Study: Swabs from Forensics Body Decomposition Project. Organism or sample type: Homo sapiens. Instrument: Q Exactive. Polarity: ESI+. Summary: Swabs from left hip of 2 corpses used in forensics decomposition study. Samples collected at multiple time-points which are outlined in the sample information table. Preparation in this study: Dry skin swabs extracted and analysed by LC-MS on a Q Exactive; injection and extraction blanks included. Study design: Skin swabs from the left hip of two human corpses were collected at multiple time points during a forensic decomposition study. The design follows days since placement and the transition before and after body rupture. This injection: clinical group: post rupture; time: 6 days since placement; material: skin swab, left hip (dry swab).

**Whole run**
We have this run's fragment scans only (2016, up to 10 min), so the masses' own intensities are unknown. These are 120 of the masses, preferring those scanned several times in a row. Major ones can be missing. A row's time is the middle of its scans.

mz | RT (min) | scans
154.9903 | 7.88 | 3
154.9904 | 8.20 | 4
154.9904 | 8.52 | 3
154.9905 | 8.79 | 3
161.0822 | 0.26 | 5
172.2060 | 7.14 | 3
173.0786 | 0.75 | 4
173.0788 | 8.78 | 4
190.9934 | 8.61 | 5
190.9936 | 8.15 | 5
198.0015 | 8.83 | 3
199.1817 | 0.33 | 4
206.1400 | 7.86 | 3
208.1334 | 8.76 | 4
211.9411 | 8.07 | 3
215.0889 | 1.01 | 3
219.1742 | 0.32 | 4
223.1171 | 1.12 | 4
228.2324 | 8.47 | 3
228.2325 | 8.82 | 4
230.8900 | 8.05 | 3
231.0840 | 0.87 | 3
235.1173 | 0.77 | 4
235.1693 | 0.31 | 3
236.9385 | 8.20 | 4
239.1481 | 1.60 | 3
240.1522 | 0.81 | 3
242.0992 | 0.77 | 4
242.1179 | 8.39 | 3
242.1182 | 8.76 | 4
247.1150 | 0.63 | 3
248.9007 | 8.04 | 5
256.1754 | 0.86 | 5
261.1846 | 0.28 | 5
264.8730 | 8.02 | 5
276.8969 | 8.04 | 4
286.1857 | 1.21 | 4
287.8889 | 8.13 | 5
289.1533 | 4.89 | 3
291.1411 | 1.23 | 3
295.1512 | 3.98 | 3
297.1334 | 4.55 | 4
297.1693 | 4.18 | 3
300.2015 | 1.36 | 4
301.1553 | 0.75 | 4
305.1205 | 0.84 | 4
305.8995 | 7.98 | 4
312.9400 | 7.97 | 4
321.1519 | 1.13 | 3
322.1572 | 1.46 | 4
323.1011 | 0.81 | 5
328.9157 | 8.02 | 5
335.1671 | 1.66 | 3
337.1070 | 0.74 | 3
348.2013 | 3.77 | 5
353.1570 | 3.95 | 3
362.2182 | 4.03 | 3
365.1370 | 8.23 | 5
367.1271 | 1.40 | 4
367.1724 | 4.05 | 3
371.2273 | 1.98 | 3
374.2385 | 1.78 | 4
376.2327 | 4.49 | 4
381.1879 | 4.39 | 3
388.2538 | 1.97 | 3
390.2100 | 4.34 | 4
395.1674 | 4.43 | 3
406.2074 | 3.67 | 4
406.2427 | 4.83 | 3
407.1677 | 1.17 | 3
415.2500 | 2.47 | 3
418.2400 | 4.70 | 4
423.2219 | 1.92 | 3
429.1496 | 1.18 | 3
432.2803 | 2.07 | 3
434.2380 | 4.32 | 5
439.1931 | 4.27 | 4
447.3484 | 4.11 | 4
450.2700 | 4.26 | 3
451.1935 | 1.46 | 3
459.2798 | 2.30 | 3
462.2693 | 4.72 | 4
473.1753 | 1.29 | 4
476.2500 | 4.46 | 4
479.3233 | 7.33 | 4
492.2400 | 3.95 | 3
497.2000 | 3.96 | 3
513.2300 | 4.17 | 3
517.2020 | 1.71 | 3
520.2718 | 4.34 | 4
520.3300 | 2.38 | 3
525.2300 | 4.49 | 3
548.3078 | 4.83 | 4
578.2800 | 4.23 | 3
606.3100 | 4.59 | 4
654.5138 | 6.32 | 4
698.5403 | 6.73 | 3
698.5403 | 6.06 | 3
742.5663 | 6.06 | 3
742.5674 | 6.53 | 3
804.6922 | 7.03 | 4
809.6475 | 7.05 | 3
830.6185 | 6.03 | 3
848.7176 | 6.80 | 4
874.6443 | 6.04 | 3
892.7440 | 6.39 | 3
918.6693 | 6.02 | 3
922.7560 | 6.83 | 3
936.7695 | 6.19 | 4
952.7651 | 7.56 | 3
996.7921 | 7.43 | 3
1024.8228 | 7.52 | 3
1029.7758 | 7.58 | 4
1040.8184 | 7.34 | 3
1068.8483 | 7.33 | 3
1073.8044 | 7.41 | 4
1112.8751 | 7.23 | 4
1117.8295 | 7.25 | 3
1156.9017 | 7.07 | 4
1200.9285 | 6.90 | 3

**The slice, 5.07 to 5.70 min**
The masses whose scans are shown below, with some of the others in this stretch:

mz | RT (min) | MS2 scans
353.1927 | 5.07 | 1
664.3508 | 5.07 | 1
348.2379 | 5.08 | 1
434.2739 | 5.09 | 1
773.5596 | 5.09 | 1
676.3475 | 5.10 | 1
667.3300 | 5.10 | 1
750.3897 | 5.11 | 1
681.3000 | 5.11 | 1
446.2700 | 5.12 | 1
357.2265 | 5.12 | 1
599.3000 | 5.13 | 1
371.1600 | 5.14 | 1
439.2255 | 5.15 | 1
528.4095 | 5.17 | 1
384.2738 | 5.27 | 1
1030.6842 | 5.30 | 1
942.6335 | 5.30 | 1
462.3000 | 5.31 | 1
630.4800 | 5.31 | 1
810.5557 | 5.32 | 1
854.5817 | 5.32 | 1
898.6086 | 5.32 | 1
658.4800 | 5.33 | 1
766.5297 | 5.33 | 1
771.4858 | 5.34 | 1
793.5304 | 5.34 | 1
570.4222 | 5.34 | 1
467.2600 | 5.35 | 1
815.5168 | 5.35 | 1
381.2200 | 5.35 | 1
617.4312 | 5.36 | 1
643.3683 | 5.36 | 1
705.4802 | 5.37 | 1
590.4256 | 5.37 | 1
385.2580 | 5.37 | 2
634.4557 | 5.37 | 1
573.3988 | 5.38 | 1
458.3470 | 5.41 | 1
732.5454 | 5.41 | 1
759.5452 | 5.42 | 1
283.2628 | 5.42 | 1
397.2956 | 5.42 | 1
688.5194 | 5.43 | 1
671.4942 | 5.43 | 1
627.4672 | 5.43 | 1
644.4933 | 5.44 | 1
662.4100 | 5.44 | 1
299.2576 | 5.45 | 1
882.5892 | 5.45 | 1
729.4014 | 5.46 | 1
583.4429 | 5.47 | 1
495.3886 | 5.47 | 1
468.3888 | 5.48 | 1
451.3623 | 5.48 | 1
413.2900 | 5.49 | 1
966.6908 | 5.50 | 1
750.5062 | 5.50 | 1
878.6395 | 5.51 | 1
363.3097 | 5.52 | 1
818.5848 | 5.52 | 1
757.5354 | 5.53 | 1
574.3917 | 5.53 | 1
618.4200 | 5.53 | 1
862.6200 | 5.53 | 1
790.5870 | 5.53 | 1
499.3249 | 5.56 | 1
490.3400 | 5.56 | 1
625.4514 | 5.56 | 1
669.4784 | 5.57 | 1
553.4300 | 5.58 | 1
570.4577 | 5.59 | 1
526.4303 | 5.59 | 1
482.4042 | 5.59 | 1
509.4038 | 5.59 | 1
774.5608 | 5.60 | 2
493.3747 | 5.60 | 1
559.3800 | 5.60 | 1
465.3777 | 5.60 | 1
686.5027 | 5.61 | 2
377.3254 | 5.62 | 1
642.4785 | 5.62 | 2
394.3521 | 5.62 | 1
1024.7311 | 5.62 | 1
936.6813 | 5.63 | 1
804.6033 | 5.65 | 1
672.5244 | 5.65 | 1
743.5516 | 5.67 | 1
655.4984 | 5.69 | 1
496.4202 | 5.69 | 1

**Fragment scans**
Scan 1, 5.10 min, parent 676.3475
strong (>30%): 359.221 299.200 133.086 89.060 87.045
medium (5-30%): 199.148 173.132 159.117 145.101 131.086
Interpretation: Formula candidates: C39H50NO9+, score 0.12. By mass alone: 131.086 C10H11+, 89.060 C4H9O2+, 87.045 C4H7O2+. Often a marker: 89.060 (polyethylene glycol unit); isomers are possible.

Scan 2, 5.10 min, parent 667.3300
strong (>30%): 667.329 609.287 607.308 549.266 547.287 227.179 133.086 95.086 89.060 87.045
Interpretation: C32H52NaO13+; most likely C32H52O13 as [M+Na]+. No structure assigned. This ion alone may not settle the call. Confidence 0.82.
Assigned peaks: m/z 87.045 C4H7O2+ | m/z 89.060 C4H9O2+ | m/z 95.086 C7H11+ | m/z 549.266 C27H42NaO10+ | m/z 607.308 C30H48NaO11+ loss of C2H4O2 | m/z 667.329 precursor

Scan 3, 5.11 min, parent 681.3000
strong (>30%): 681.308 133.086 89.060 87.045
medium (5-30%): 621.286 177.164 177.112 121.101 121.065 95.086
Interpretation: By mass alone: 121.101 C9H13+, 95.086 C7H11+, 89.060 C4H9O2+, 87.045 C4H7O2+. Often a marker: 89.060 (polyethylene glycol unit); isomers are possible.

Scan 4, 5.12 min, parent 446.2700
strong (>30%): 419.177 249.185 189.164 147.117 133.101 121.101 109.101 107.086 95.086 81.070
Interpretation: By mass alone: 147.117 C11H15+, 121.101 C9H13+, 109.101 C8H13+, 107.086 C8H11+, 95.086 C7H11+, 81.070 C6H9+.

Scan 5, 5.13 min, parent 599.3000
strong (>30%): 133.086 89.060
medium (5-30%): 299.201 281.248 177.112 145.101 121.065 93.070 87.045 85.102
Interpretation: By mass alone: 145.101 C11H13+, 93.070 C7H9+, 89.060 C4H9O2+, 87.045 C4H7O2+, 85.102 C6H13+. Often a marker: 89.060 (polyethylene glycol unit); isomers are possible.

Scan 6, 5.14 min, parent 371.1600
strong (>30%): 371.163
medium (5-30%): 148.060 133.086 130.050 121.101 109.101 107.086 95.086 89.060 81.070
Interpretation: Formula candidates: C20H23N2O5+, score 0.43. By mass alone: 130.050 C5H8NO3+, 121.101 C9H13+, 109.101 C8H13+, 107.086 C8H11+, 95.086 C7H11+, 89.060 C4H9O2+, 81.070 C6H9+. Often a marker: 89.060 (polyethylene glycol unit); isomers are possible.

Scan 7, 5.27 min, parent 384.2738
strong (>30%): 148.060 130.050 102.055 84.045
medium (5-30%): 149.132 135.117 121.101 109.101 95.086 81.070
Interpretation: A weak lead: FA 16:1 amide of glutamic acid, C21H37NO5, [M+H]+. Confidence 0.60.
Assigned peaks: m/z 81.070 C6H9+ | m/z 84.045 C4H6NO+ | m/z 95.086 C7H11+ | m/z 102.055 C4H8NO2+ | m/z 109.101 C8H13+ | m/z 121.101 C9H13+ | m/z 130.050 C5H8NO3+ | m/z 135.117 C10H15+ | m/z 148.060 C5H10NO4+ | m/z 149.132 C11H17+

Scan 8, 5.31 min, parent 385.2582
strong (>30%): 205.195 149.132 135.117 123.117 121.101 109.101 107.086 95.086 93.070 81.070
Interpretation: C21H37O6+; most likely C21H36O6 as [M+H]+. No structure assigned. Confidence 0.83.
Assigned peaks: m/z 81.070 C6H9+ | m/z 93.070 C7H9+ | m/z 95.086 C7H11+ | m/z 107.086 C8H11+ | m/z 109.101 C8H13+ | m/z 121.101 C9H13+ | m/z 123.117 C9H15+ | m/z 135.117 C10H15+ | m/z 149.132 C11H17+ | m/z 205.195 C15H25+

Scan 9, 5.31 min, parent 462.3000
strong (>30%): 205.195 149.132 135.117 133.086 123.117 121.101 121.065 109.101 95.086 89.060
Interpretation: Formula candidates: C23H45NO6P+, score 0.12. By mass alone: 149.132 C11H17+, 135.117 C10H15+, 123.117 C9H15+, 121.101 C9H13+, 109.101 C8H13+, 95.086 C7H11+, 89.060 C4H9O2+. Often a marker: 89.060 (polyethylene glycol unit); isomers are possible.

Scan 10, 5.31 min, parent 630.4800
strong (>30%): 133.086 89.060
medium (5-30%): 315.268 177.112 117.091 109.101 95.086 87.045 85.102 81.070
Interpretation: Ion formula probably C31H68NO11+. Confidence 0.78. Class: Organooxygen compounds.
Assigned peaks: m/z 81.070 C6H9+ | m/z 85.102 C6H13+ | m/z 87.045 C4H7O2+ | m/z 89.060 C4H9O2+ | m/z 95.086 C7H11+ | m/z 109.101 C8H13+ | m/z 117.091 C6H13O2+ | m/z 315.268 C22H35O+

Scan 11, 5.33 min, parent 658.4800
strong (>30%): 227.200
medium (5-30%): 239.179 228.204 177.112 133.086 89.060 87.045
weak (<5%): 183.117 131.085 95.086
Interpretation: [M+NH4]+ of C32H64O12; probably CCCCCCCCCCCC(=O)OCCOCCOCCOCCOCCOCCOCCOCCOCCOCCO or a near isomer. Confidence 0.72. Class: Fatty Acyls.
Assigned peaks: m/z 87.045 C4H7O2+ | m/z 89.060 C4H9O2+ | m/z 227.200 C14H27O2+ | m/z 239.179 C18H23+

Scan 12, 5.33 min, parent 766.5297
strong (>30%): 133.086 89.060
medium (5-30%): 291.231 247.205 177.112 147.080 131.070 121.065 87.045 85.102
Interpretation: Tentatively CCCCCCCCCc1ccc(OCCOCCOCCOCCOCCOCCOCCOCCOCCOCCOCCOCCO)cc1 or a related isomer (C39H72O13, [M+NH4]+). Confidence 0.52.
Ranked candidates for C39H72O13 [M+NH4]+: 33% CCCCCCCCCc1ccc(OCCOCCOCCOCCOCCOCCOCCOCCOCCOCCOCCOCCO)cc1 | 4% CCCCCCC(C)(C)c1ccc(OCCOCCOCCOCCOCCOCCOCCOCCOCCOCCOCCOCCO)cc1 | 63% none of these
Assigned peaks: m/z 85.102 C6H13+ | m/z 87.045 C4H7O2+ | m/z 89.060 C4H9O2+ | m/z 121.065 C8H9O+ | m/z 131.070 C6H11O3+ | m/z 147.080 C10H11O+ | m/z 247.205 C17H27O+ | m/z 291.231 C19H31O2+

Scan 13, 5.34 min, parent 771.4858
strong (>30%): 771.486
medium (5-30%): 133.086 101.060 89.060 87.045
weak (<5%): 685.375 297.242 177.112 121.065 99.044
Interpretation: Appears at about the same time as scan 12, and the two masses fit one molecule, C39H72O13, as [M+NH4]+ there and [M+Na]+ here. Tentatively CCCCCCCCCc1ccc(OCCOCCOCCOCCOCCOCCOCCOCCOCCOCCOCCOCCO)cc1 or a related isomer (C39H72O13, [M+Na]+). This ion alone may not settle the call. Confidence 0.51.
Assigned peaks: m/z 87.045 C4H7O2+ | m/z 89.060 C4H9O2+ | m/z 99.044 C5H7O2+ | m/z 101.060 C5H9O2+ | m/z 121.065 C8H9O+ | m/z 685.375 C33H58NaO13+ loss of C6H14 | m/z 771.486 precursor

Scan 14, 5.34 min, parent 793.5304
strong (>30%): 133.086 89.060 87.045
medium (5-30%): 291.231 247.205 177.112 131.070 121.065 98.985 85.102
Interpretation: Tentatively CCCCCCCCCc1ccc(OCCOCCOCCOCCOCCOCCOCCOCCOCCOCCOCCOCCOCCO)cc1 or a related isomer (C41H76O14, [M+H]+). Confidence 0.52. Class: Phenol ethers.
Ranked candidates for C41H76O14 [M+H]+: 31% CCCCCCCCCc1ccc(OCCOCCOCCOCCOCCOCCOCCOCCOCCOCCOCCOCCOCCO)cc1 | 5% CCC(C)CCC(CC)c1ccc(OCCOCCOCCOCCOCCOCCOCCOCCOCCOCCOCCOCCOCCO)cc1 | 3% CCCCCCC(C)(C)c1ccc(OCCOCCOCCOCCOCCOCCOCCOCCOCCOCCOCCOCCOCCO)cc1 | 61% none of these
Assigned peaks: m/z 85.102 C6H13+ | m/z 87.045 C4H7O2+ | m/z 89.060 C4H9O2+ | m/z 121.065 C8H9O+ | m/z 131.070 C6H11O3+ | m/z 247.205 C17H27O+ | m/z 291.231 C19H31O2+

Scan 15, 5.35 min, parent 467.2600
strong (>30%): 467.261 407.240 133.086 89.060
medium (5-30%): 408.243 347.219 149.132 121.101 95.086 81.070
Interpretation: C23H40NaO8+; most likely C23H40O8 as [M+Na]+. No structure assigned. Confidence 0.73.
Assigned peaks: m/z 81.070 C6H9+ | m/z 89.060 C4H9O2+ | m/z 95.086 C7H11+ | m/z 121.101 C9H13+ | m/z 149.132 C11H17+ | m/z 347.219 C19H32NaO4+ | m/z 407.240 C21H36NaO6+ loss of C2H4O2 | m/z 467.261 precursor

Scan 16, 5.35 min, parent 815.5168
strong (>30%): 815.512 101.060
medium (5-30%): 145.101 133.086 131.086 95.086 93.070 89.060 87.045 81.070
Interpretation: Comes out with scan 14, and together they fit one molecule, C41H76O14, as [M+H]+ there and [M+Na]+ here. That would make the ion C41H76NaO14+.
Assigned peaks: m/z 81.070 C6H9+ | m/z 87.045 C4H7O2+ | m/z 89.060 C4H9O2+ | m/z 93.070 C7H9+ | m/z 95.086 C7H11+ | m/z 101.060 C5H9O2+ | m/z 131.086 C10H11+ | m/z 145.101 C11H13+ | m/z 815.512 precursor

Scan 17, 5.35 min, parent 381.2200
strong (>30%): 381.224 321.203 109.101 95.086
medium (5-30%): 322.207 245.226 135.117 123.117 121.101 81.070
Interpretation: By mass alone: 135.117 C10H15+, 123.117 C9H15+, 121.101 C9H13+, 109.101 C8H13+, 95.086 C7H11+, 81.070 C6H9+.

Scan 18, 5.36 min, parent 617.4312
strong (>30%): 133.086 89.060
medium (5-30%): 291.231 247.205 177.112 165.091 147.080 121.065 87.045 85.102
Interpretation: [M+H]+ of C33H60O10; probably Nonoxynol-9, CCCCCCCCCc1ccc(OCCOCCOCCOCCOCCOCCOCCOCCOCCO)cc1 or a near isomer. Confidence 0.80.
Ranked candidates for C33H60O10 [M+H]+: 49% Nonoxynol-9, CCCCCCCCCc1ccc(OCCOCCOCCOCCOCCOCCOCCOCCOCCO)cc1 | 10% CCC(C)CCC(CC)c1ccc(OCCOCCOCCOCCOCCOCCOCCOCCOCCO)cc1 | 6% CCCCCCCCCc1ccccc1OCCOCCOCCOCCOCCOCCOCCOCCOCCO | 4% CCC(C)CC(C)(CC)c1ccc(OCCOCCOCCOCCOCCOCCOCCOCCOCCO)cc1 | 31% none of these
Assigned peaks: m/z 85.102 C6H13+ | m/z 87.045 C4H7O2+ | m/z 89.060 C4H9O2+ | m/z 121.065 C8H9O+ | m/z 147.080 C10H11O+ | m/z 165.091 C10H13O2+ | m/z 247.205 C17H27O+ | m/z 291.231 C19H31O2+

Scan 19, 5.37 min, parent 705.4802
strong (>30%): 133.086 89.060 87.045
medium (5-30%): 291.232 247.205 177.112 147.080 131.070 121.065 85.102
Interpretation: Tentatively CCCCCCCCCc1ccc(OCCOCCOCCOCCOCCOCCOCCOCCOCCOCCOCCO)cc1 or a related isomer (C37H68O12, [M+H]+). Confidence 0.52. Class: Phenol ethers.
Ranked candidates for C37H68O12 [M+H]+: 38% CCCCCCCCCc1ccc(OCCOCCOCCOCCOCCOCCOCCOCCOCCOCCOCCO)cc1 | 4% CCCCCCC(C)(C)c1ccc(OCCOCCOCCOCCOCCOCCOCCOCCOCCOCCOCCO)cc1 | 3% CCC(C)CCC(CC)c1ccc(OCCOCCOCCOCCOCCOCCOCCOCCOCCOCCOCCO)cc1 | 55% none of these
Assigned peaks: m/z 85.102 C6H13+ | m/z 87.045 C4H7O2+ | m/z 89.060 C4H9O2+ | m/z 121.065 C8H9O+ | m/z 131.070 C6H11O3+ | m/z 147.080 C10H11O+ | m/z 247.205 C17H27O+ | m/z 291.232 C19H31O2+

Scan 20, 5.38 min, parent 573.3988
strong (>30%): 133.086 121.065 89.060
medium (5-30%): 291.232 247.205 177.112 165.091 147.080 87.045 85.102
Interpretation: Tentatively CCCCCCCCCc1ccc(OCCOCCOCCOCCOCCOCCOCCOCCO)cc1 or a related isomer (C31H56O9, [M+H]+). Confidence 0.52.
Ranked candidates for C31H56O9 [M+H]+: 25% CCCCCCCCCc1ccc(OCCOCCOCCOCCOCCOCCOCCOCCO)cc1 | 6% CCCCCCC(C)(C)c1ccc(OCCOCCOCCOCCOCCOCCOCCOCCO)cc1 | 3% CCC(C)CCC(CC)c1ccc(OCCOCCOCCOCCOCCOCCOCCOCCO)cc1 | 66% none of these
Assigned peaks: m/z 85.102 C6H13+ | m/z 87.045 C4H7O2+ | m/z 121.065 C8H9O+ | m/z 147.080 C10H11O+ | m/z 165.091 C10H13O2+ | m/z 247.205 C17H27O+ | m/z 291.232 C19H31O2+

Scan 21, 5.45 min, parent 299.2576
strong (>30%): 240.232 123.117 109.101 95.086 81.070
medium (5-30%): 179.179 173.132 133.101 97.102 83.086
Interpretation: C18H35O3+; most likely C18H34O3 as [M+H]+. No structure assigned. Confidence 0.76.
Ranked candidates for C18H34O3 [M+H]+: 23% FA 18:1+1O, CCCCCCCCC1OC1CCCCCCCC(=O)O | 5% 10-Oxooctadecanoic acid, CCCCCCCCC(=O)CCCCCCCCC(=O)O | 4% 12-Oxooctadecanoic acid, CCCCCCC(=O)CCCCCCCCCCC(=O)O | 68% none of these
Assigned peaks: m/z 81.070 C6H9+ | m/z 83.086 C6H11+ | m/z 95.086 C7H11+ | m/z 97.102 C7H13+ | m/z 109.101 C8H13+ | m/z 123.117 C9H15+ | m/z 179.179 C13H23+

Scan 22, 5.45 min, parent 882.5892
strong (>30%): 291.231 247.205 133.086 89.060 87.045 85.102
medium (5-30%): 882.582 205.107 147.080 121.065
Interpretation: By mass alone: 89.060 C4H9O2+, 87.045 C4H7O2+, 85.102 C6H13+. Often a marker: 89.060 (polyethylene glycol unit); isomers are possible.

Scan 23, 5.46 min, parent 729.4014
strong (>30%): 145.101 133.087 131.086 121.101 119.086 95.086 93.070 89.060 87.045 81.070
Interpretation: Formula candidates: C44H57O9+, score 0.12. By mass alone: 145.101 C11H13+, 131.086 C10H11+, 121.101 C9H13+, 119.086 C9H11+, 95.086 C7H11+, 93.070 C7H9+, 89.060 C4H9O2+, 87.045 C4H7O2+, 81.070 C6H9+. Often a marker: 89.060 (polyethylene glycol unit); isomers are possible.

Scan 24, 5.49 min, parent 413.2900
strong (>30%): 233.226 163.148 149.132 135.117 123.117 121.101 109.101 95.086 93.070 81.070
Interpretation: Ion formula probably C23H41O6+. Confidence 0.64.
Ranked candidates for C23H40O6 [M+H]+: 22% 2,4-diacetyloxyheptadec-16-enyl acetate, C=CCCCCCCCCCCCC(CC(COC(C)=O)OC(C)=O)OC(C)=O | 78% none of these
Assigned peaks: m/z 81.070 C6H9+ | m/z 93.070 C7H9+ | m/z 95.086 C7H11+ | m/z 109.101 C8H13+ | m/z 121.101 C9H13+ | m/z 123.117 C9H15+ | m/z 135.117 C10H15+ | m/z 149.132 C11H17+ | m/z 163.148 C12H19+ | m/z 233.226 C17H29+

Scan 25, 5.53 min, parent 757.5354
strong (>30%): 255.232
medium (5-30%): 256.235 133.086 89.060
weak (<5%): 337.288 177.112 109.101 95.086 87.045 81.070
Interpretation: [M+H]+ of C38H76O14; probably CCCCCCCCCCCCCC(=O)OCCOCCOCCOCCOCCOCCOCCOCCOCCOCCOCCOCCO or a near isomer. Confidence 0.73.
Assigned peaks: m/z 89.060 C4H9O2+ | m/z 255.232 C16H31O2+

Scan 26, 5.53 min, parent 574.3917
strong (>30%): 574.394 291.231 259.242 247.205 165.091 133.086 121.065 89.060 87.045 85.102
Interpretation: Formula candidates: C30H56NO9+, score 0.18. By mass alone: 89.060 C4H9O2+, 87.045 C4H7O2+, 85.102 C6H13+. Often a marker: 89.060 (polyethylene glycol unit); isomers are possible.

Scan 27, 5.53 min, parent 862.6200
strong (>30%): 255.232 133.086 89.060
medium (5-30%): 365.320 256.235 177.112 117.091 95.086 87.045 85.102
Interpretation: By mass alone: 95.086 C7H11+, 89.060 C4H9O2+, 87.045 C4H7O2+, 85.102 C6H13+. Often a marker: 89.060 (polyethylene glycol unit); isomers are possible.

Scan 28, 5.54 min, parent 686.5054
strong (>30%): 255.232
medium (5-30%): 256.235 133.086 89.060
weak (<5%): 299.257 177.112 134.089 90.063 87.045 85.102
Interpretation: Tentatively CCCCCCCCCCCCCC(=O)OCCOCCOCCOCCOCCOCCOCCOCCOCCOCCO or a related isomer (C34H68O12, [M+NH4]+). Confidence 0.63. Class: Fatty Acyls.
Assigned peaks: m/z 89.060 C4H9O2+ | m/z 255.232 C16H31O2+

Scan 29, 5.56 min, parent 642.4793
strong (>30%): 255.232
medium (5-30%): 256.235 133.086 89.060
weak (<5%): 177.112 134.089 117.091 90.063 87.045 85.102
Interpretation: Tentatively CCCCCCCCCCCCCC(=O)OCCOCCOCCOCCOCCOCCOCCOCCOCCO or a related isomer (C32H64O11, [M+NH4]+). Confidence 0.69. Class: Fatty Acyls.
Assigned peaks: m/z 89.060 C4H9O2+ | m/z 255.232 C16H31O2+

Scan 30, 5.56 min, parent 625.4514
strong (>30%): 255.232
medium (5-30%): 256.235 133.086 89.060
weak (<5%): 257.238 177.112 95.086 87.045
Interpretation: Appears at about the same time as scan 29, and together they fit one molecule, C32H64O11, as [M+NH4]+ there and [M+H]+ here. [M+H]+ of C32H64O11; probably CCCCCCCCCCCCCC(=O)OCCOCCOCCOCCOCCOCCOCCOCCOCCO or a near isomer. Confidence 0.72.
Assigned peaks: m/z 89.060 C4H9O2+ | m/z 255.232 C16H31O2+

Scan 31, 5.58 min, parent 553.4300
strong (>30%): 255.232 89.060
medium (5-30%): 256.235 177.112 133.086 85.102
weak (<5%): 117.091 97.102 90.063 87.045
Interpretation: Ion formula probably C29H61O9+. Confidence 0.88. Class: Organooxygen compounds.
Assigned peaks: m/z 85.102 C6H13+ | m/z 89.060 C4H9O2+ | m/z 255.232 C16H31O2+

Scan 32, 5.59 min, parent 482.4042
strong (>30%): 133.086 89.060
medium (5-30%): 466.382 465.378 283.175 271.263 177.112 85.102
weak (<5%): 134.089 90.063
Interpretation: C25H56NO7+; most likely C25H52O7 as [M+NH4]+. No structure assigned. Confidence 0.81.
Ranked candidates for C25H52O7 [M+NH4]+: 13% CCCCCCCCCCCCCOCCOCCOCCOCCOCCOCCO | 7% CCCCCCCCCCCC(C)OCCOCCOCCOCCOCCOCCO (in silico) | 80% none of these
Assigned peaks: m/z 85.102 C6H13+ | m/z 283.175 C12H27O7+ | m/z 465.378 C25H53O7+ loss of NH3

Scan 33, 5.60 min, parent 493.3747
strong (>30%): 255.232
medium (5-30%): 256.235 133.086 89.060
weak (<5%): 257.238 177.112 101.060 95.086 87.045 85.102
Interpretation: Tentatively CCCCCCCCCCCCCC(=O)OCCOCCOCCOCCOCCOCCO or a related isomer (C26H52O8, [M+H]+). Confidence 0.68. Class: Fatty Acyls.
Assigned peaks: m/z 89.060 C4H9O2+ | m/z 255.232 C16H31O2+

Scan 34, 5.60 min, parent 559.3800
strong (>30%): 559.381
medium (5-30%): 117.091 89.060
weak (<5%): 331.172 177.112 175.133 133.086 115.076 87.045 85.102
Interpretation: Ion formula probably C28H56NaO9+. This ion alone may not settle the call. Confidence 0.67.
Assigned peaks: m/z 85.102 C6H13+ | m/z 87.045 C4H7O2+ | m/z 89.060 C4H9O2+ | m/z 115.076 C6H11O2+ | m/z 117.091 C6H13O2+ | m/z 175.133 C9H19O3+ | m/z 331.172 C14H28NaO7+ | m/z 559.381 precursor

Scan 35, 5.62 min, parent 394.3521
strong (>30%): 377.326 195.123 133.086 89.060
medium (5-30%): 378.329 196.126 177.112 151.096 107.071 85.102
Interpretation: Ion formula probably C21H48NO5+. This ion alone may not settle the call. Confidence 0.55.
Assigned peaks: m/z 85.102 C6H13+ | m/z 107.071 C4H11O3+ | m/z 151.096 C6H15O4+ | m/z 195.123 C8H19O5+ | m/z 377.326 C21H45O5+ loss of NH3

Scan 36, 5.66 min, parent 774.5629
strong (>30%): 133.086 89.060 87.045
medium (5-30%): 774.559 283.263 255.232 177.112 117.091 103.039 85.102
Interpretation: Elutes with scan 25, and together they fit one molecule, C38H76O14, as [M+H]+ there and [M+NH4]+ here. The ion is then C38H80NO14+.
Ranked candidates for C38H76O14 [M+NH4]+: 10% CCCCCCCCCCCCCCOCCOCCOCCOCCOCCOCCOCCOCCOCCOCCOCCOCC(=O)O | 3% CCCCCCCCCCCCOCCOCCOCCOCCOCCOCCOCCOCCOCCOCCOCCOCCC(=O)OC | 87% none of these
Assigned peaks: m/z 85.102 C6H13+ | m/z 87.045 C4H7O2+ | m/z 89.060 C4H9O2+ | m/z 103.039 C4H7O3+ | m/z 117.091 C6H13O2+ | m/z 255.232 C16H31O2+ | m/z 283.263 C18H35O2+ | m/z 774.559 precursor

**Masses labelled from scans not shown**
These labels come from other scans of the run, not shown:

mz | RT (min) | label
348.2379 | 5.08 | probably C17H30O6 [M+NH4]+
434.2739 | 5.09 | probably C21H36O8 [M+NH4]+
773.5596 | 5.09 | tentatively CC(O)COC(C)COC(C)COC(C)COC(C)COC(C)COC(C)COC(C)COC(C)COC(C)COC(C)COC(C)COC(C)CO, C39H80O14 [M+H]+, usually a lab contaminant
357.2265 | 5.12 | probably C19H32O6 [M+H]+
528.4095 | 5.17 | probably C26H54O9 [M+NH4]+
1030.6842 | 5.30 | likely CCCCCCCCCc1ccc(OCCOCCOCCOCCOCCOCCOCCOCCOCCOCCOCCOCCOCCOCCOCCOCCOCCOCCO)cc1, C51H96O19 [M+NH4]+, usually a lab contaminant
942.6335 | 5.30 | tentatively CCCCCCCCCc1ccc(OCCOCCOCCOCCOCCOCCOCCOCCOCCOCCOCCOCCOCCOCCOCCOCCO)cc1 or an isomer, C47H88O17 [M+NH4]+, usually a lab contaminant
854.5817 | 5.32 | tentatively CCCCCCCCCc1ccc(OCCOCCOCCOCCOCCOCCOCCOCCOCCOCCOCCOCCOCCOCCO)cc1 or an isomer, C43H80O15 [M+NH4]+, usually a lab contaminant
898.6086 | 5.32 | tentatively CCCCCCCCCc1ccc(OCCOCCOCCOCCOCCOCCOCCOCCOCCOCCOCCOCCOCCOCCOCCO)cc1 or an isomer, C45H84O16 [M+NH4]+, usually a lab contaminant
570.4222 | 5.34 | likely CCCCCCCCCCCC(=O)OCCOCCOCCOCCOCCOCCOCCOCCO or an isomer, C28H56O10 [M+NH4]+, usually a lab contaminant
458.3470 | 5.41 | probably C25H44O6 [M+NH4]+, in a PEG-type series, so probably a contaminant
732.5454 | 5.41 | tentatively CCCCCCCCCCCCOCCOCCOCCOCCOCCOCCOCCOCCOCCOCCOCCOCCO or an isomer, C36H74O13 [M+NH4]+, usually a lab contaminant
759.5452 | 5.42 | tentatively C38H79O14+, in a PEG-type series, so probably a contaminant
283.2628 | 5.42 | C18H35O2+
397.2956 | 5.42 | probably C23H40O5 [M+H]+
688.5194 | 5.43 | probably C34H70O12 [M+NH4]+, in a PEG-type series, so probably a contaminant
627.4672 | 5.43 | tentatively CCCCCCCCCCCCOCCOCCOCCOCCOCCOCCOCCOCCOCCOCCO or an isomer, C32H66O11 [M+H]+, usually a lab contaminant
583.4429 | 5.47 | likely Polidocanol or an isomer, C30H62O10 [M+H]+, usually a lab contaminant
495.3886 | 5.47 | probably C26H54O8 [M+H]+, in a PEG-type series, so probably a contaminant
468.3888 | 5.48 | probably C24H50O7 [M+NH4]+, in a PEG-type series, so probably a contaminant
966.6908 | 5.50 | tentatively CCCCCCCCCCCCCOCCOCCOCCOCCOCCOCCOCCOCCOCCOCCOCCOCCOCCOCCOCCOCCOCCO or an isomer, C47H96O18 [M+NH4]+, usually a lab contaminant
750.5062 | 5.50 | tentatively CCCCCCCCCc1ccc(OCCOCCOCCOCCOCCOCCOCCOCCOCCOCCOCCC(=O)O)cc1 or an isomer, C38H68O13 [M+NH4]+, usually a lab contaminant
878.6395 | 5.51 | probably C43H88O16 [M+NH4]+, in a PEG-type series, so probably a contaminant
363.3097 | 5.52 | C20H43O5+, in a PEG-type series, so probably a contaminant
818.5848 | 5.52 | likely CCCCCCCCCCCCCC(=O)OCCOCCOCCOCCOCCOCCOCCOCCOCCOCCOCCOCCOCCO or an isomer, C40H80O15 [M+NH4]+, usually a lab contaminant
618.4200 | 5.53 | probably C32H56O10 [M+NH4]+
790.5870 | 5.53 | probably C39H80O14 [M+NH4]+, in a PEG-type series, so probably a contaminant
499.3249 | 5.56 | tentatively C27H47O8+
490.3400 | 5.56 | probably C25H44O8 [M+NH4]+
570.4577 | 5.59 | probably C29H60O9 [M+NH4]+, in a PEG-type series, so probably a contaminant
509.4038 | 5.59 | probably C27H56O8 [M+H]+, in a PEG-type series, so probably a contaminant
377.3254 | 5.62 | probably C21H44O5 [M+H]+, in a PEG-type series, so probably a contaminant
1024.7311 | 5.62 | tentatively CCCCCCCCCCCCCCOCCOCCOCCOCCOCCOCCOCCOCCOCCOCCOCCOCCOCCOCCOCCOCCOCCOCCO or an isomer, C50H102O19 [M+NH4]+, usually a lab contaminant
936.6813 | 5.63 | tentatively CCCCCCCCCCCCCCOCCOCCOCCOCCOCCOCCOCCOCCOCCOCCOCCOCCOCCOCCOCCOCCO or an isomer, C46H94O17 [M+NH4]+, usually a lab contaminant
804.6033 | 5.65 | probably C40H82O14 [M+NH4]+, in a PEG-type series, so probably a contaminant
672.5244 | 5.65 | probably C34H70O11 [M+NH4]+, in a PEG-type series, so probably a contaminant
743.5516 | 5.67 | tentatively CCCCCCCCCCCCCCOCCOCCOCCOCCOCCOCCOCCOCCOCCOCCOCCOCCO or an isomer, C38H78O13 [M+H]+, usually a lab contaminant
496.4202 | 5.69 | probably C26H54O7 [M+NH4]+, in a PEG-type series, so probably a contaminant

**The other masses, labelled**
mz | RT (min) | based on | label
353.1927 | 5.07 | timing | probably [M+Na]+ of the molecule that gives 348.2379 (C17H30O6)
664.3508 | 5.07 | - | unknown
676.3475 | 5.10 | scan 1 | unknown
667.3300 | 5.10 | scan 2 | probably C32H52O13 [M+Na]+
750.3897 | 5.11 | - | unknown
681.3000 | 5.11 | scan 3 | unknown
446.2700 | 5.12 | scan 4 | unknown
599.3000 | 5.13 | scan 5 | unknown
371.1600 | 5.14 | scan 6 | unknown
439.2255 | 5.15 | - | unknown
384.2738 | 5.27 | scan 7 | tentatively FA 16:1 amide of glutamic acid, C21H37NO5 [M+H]+
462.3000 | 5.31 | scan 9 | unknown
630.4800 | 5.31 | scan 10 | tentatively C31H68NO11+
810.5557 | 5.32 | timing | probably [M+NH4]+ of the molecule that gives 793.5304 (C41H76O14), usually a lab contaminant
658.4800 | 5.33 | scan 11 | likely CCCCCCCCCCCC(=O)OCCOCCOCCOCCOCCOCCOCCOCCOCCOCCO or an isomer, C32H64O12 [M+NH4]+, usually a lab contaminant
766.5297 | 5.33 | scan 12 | tentatively CCCCCCCCCc1ccc(OCCOCCOCCOCCOCCOCCOCCOCCOCCOCCOCCOCCO)cc1 or an isomer, C39H72O13 [M+NH4]+, usually a lab contaminant
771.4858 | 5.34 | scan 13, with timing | probably [M+Na]+ of the molecule that gives 766.5297 (C39H72O13), usually a lab contaminant
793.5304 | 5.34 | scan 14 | tentatively CCCCCCCCCc1ccc(OCCOCCOCCOCCOCCOCCOCCOCCOCCOCCOCCOCCOCCO)cc1 or an isomer, C41H76O14 [M+H]+, usually a lab contaminant
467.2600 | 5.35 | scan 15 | probably C23H40O8 [M+Na]+
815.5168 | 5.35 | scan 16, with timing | probably [M+Na]+ of the molecule that gives 793.5304 (C41H76O14), usually a lab contaminant
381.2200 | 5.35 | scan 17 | unknown
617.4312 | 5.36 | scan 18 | likely Nonoxynol-9 or an isomer, C33H60O10 [M+H]+, usually a lab contaminant
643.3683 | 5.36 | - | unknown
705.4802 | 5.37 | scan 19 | tentatively CCCCCCCCCc1ccc(OCCOCCOCCOCCOCCOCCOCCOCCOCCOCCOCCO)cc1 or an isomer, C37H68O12 [M+H]+, usually a lab contaminant
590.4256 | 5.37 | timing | probably [M+NH4]+ of the molecule that gives 573.3988 (tentatively CCCCCCCCCc1ccc(OCCOCCOCCOCCOCCOCCOCCOCCO)cc1 or an isomer), usually a lab contaminant
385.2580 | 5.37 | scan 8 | probably C21H36O6 [M+H]+
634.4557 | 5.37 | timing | probably [M+NH4]+ of the molecule that gives 617.4312 (likely Nonoxynol-9 or an isomer), usually a lab contaminant
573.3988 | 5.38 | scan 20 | tentatively CCCCCCCCCc1ccc(OCCOCCOCCOCCOCCOCCOCCOCCO)cc1 or an isomer, C31H56O9 [M+H]+, usually a lab contaminant
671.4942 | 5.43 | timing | probably [M+H]+ of the molecule that gives 688.5194 (C34H70O12), in a PEG-type series, so probably a contaminant
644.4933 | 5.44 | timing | probably [M+NH4]+ of the molecule that gives 627.4672 (tentatively CCCCCCCCCCCCOCCOCCOCCOCCOCCOCCOCCOCCOCCOCCO or an isomer), usually a lab contaminant
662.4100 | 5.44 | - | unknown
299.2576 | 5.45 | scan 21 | probably C18H34O3 [M+H]+
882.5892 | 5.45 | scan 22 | unknown
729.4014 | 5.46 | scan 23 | unknown
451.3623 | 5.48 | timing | probably [M+H]+ of the molecule that gives 468.3888 (C24H50O7), in a PEG-type series, so probably a contaminant
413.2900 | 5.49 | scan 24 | tentatively C23H41O6+
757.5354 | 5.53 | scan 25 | likely CCCCCCCCCCCCCC(=O)OCCOCCOCCOCCOCCOCCOCCOCCOCCOCCOCCOCCO or an isomer, C38H76O14 [M+H]+, usually a lab contaminant
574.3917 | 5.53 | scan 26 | unknown
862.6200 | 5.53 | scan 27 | unknown
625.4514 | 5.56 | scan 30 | likely CCCCCCCCCCCCCC(=O)OCCOCCOCCOCCOCCOCCOCCOCCOCCO or an isomer, C32H64O11 [M+H]+, usually a lab contaminant
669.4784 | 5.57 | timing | probably [M+H]+ of the molecule that gives 686.5027 (C34H68O12), usually a lab contaminant
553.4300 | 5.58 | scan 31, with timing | probably [M+H]+ of the molecule that gives 570.4577 (C29H60O9), in a PEG-type series, so probably a contaminant
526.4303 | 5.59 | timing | probably [M+NH4]+ of the molecule that gives 509.4038 (C27H56O8), in a PEG-type series, so probably a contaminant
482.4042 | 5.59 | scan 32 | probably C25H52O7 [M+NH4]+, in a PEG-type series, so probably a contaminant
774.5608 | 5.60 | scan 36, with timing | probably [M+NH4]+ of the molecule that gives 757.5354 (C38H76O14), usually a lab contaminant
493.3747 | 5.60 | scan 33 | tentatively CCCCCCCCCCCCCC(=O)OCCOCCOCCOCCOCCOCCO or an isomer, C26H52O8 [M+H]+, usually a lab contaminant
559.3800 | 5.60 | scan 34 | tentatively C28H56NaO9+
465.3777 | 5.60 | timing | probably [M+H]+ of the molecule that gives 482.4042 (C25H52O7), in a PEG-type series, so probably a contaminant
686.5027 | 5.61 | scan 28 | tentatively CCCCCCCCCCCCCC(=O)OCCOCCOCCOCCOCCOCCOCCOCCOCCOCCO or an isomer, C34H68O12 [M+NH4]+, usually a lab contaminant
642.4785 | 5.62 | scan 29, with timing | probably [M+NH4]+ of the molecule that gives 625.4514 (C32H64O11), usually a lab contaminant
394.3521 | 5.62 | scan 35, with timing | probably [M+NH4]+ of the molecule that gives 377.3254 (C21H44O5), in a PEG-type series, so probably a contaminant
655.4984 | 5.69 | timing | probably [M+H]+ of the molecule that gives 672.5244 (C34H70O11), in a PEG-type series, so probably a contaminant

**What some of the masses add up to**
- At 5.08 min, 2 masses probably come from one molecule, C17H30O6: 348.2379 [M+NH4]+ and 353.1927 [M+Na]+.
- At 5.33 min, 2 masses probably come from one molecule, tentatively CCCCCCCCCc1ccc(OCCOCCOCCOCCOCCOCCOCCOCCOCCOCCOCCOCCO)cc1 or an isomer (C39H72O13), usually a lab contaminant: 766.5297 [M+NH4]+ and 771.4858 [M+Na]+.
- At 5.34 min, 3 masses probably come from one molecule, tentatively CCCCCCCCCc1ccc(OCCOCCOCCOCCOCCOCCOCCOCCOCCOCCOCCOCCOCCO)cc1 or an isomer (C41H76O14), usually a lab contaminant: 793.5304 [M+H]+, 815.5168 [M+Na]+ and 810.5557 [M+NH4]+.
- At 5.36 min, 2 masses probably come from one molecule, likely Nonoxynol-9 or an isomer (C33H60O10), usually a lab contaminant: 617.4312 [M+H]+ and 634.4557 [M+NH4]+.
- At 5.38 min, 2 masses probably come from one molecule, tentatively CCCCCCCCCc1ccc(OCCOCCOCCOCCOCCOCCOCCOCCO)cc1 or an isomer (C31H56O9), usually a lab contaminant: 573.3988 [M+H]+ and 590.4256 [M+NH4]+.
- At 5.43 min, 2 masses probably come from one molecule, C34H70O12, in a PEG-type series, so probably a contaminant: 688.5194 [M+NH4]+ and 671.4942 [M+H]+.
- At 5.43 min, 2 masses probably come from one molecule, tentatively CCCCCCCCCCCCOCCOCCOCCOCCOCCOCCOCCOCCOCCOCCO or an isomer (C32H66O11), usually a lab contaminant: 627.4672 [M+H]+ and 644.4933 [M+NH4]+.
- At 5.48 min, 2 masses probably come from one molecule, C24H50O7, in a PEG-type series, so probably a contaminant: 468.3888 [M+NH4]+ and 451.3623 [M+H]+.
- At 5.53 min, 2 masses probably come from one molecule, likely CCCCCCCCCCCCCC(=O)OCCOCCOCCOCCOCCOCCOCCOCCOCCOCCOCCOCCO or an isomer (C38H76O14), usually a lab contaminant: 757.5354 [M+H]+ and 774.5608 [M+NH4]+.
- At 5.56 min, 2 masses probably come from one molecule, likely CCCCCCCCCCCCCC(=O)OCCOCCOCCOCCOCCOCCOCCOCCOCCO or an isomer (C32H64O11), usually a lab contaminant: 625.4514 [M+H]+ and 642.4785 [M+NH4]+.
- At 5.59 min, 2 masses probably come from one molecule, C29H60O9, in a PEG-type series, so probably a contaminant: 570.4577 [M+NH4]+ and 553.4300 [M+H]+.
- At 5.59 min, 2 masses probably come from one molecule, C25H52O7, in a PEG-type series, so probably a contaminant: 482.4042 [M+NH4]+ and 465.3777 [M+H]+.
- At 5.59 min, 2 masses probably come from one molecule, C27H56O8, in a PEG-type series, so probably a contaminant: 509.4038 [M+H]+ and 526.4303 [M+NH4]+.
- At 5.61 min, 2 masses probably come from one molecule, tentatively CCCCCCCCCCCCCC(=O)OCCOCCOCCOCCOCCOCCOCCOCCOCCOCCO or an isomer (C34H68O12), usually a lab contaminant: 686.5027 [M+NH4]+ and 669.4784 [M+H]+.
- At 5.62 min, 2 masses probably come from one molecule, C21H44O5, in a PEG-type series, so probably a contaminant: 377.3254 [M+H]+ and 394.3521 [M+NH4]+.
- At 5.65 min, 2 masses probably come from one molecule, C34H70O11, in a PEG-type series, so probably a contaminant: 672.5244 [M+NH4]+ and 655.4984 [M+H]+.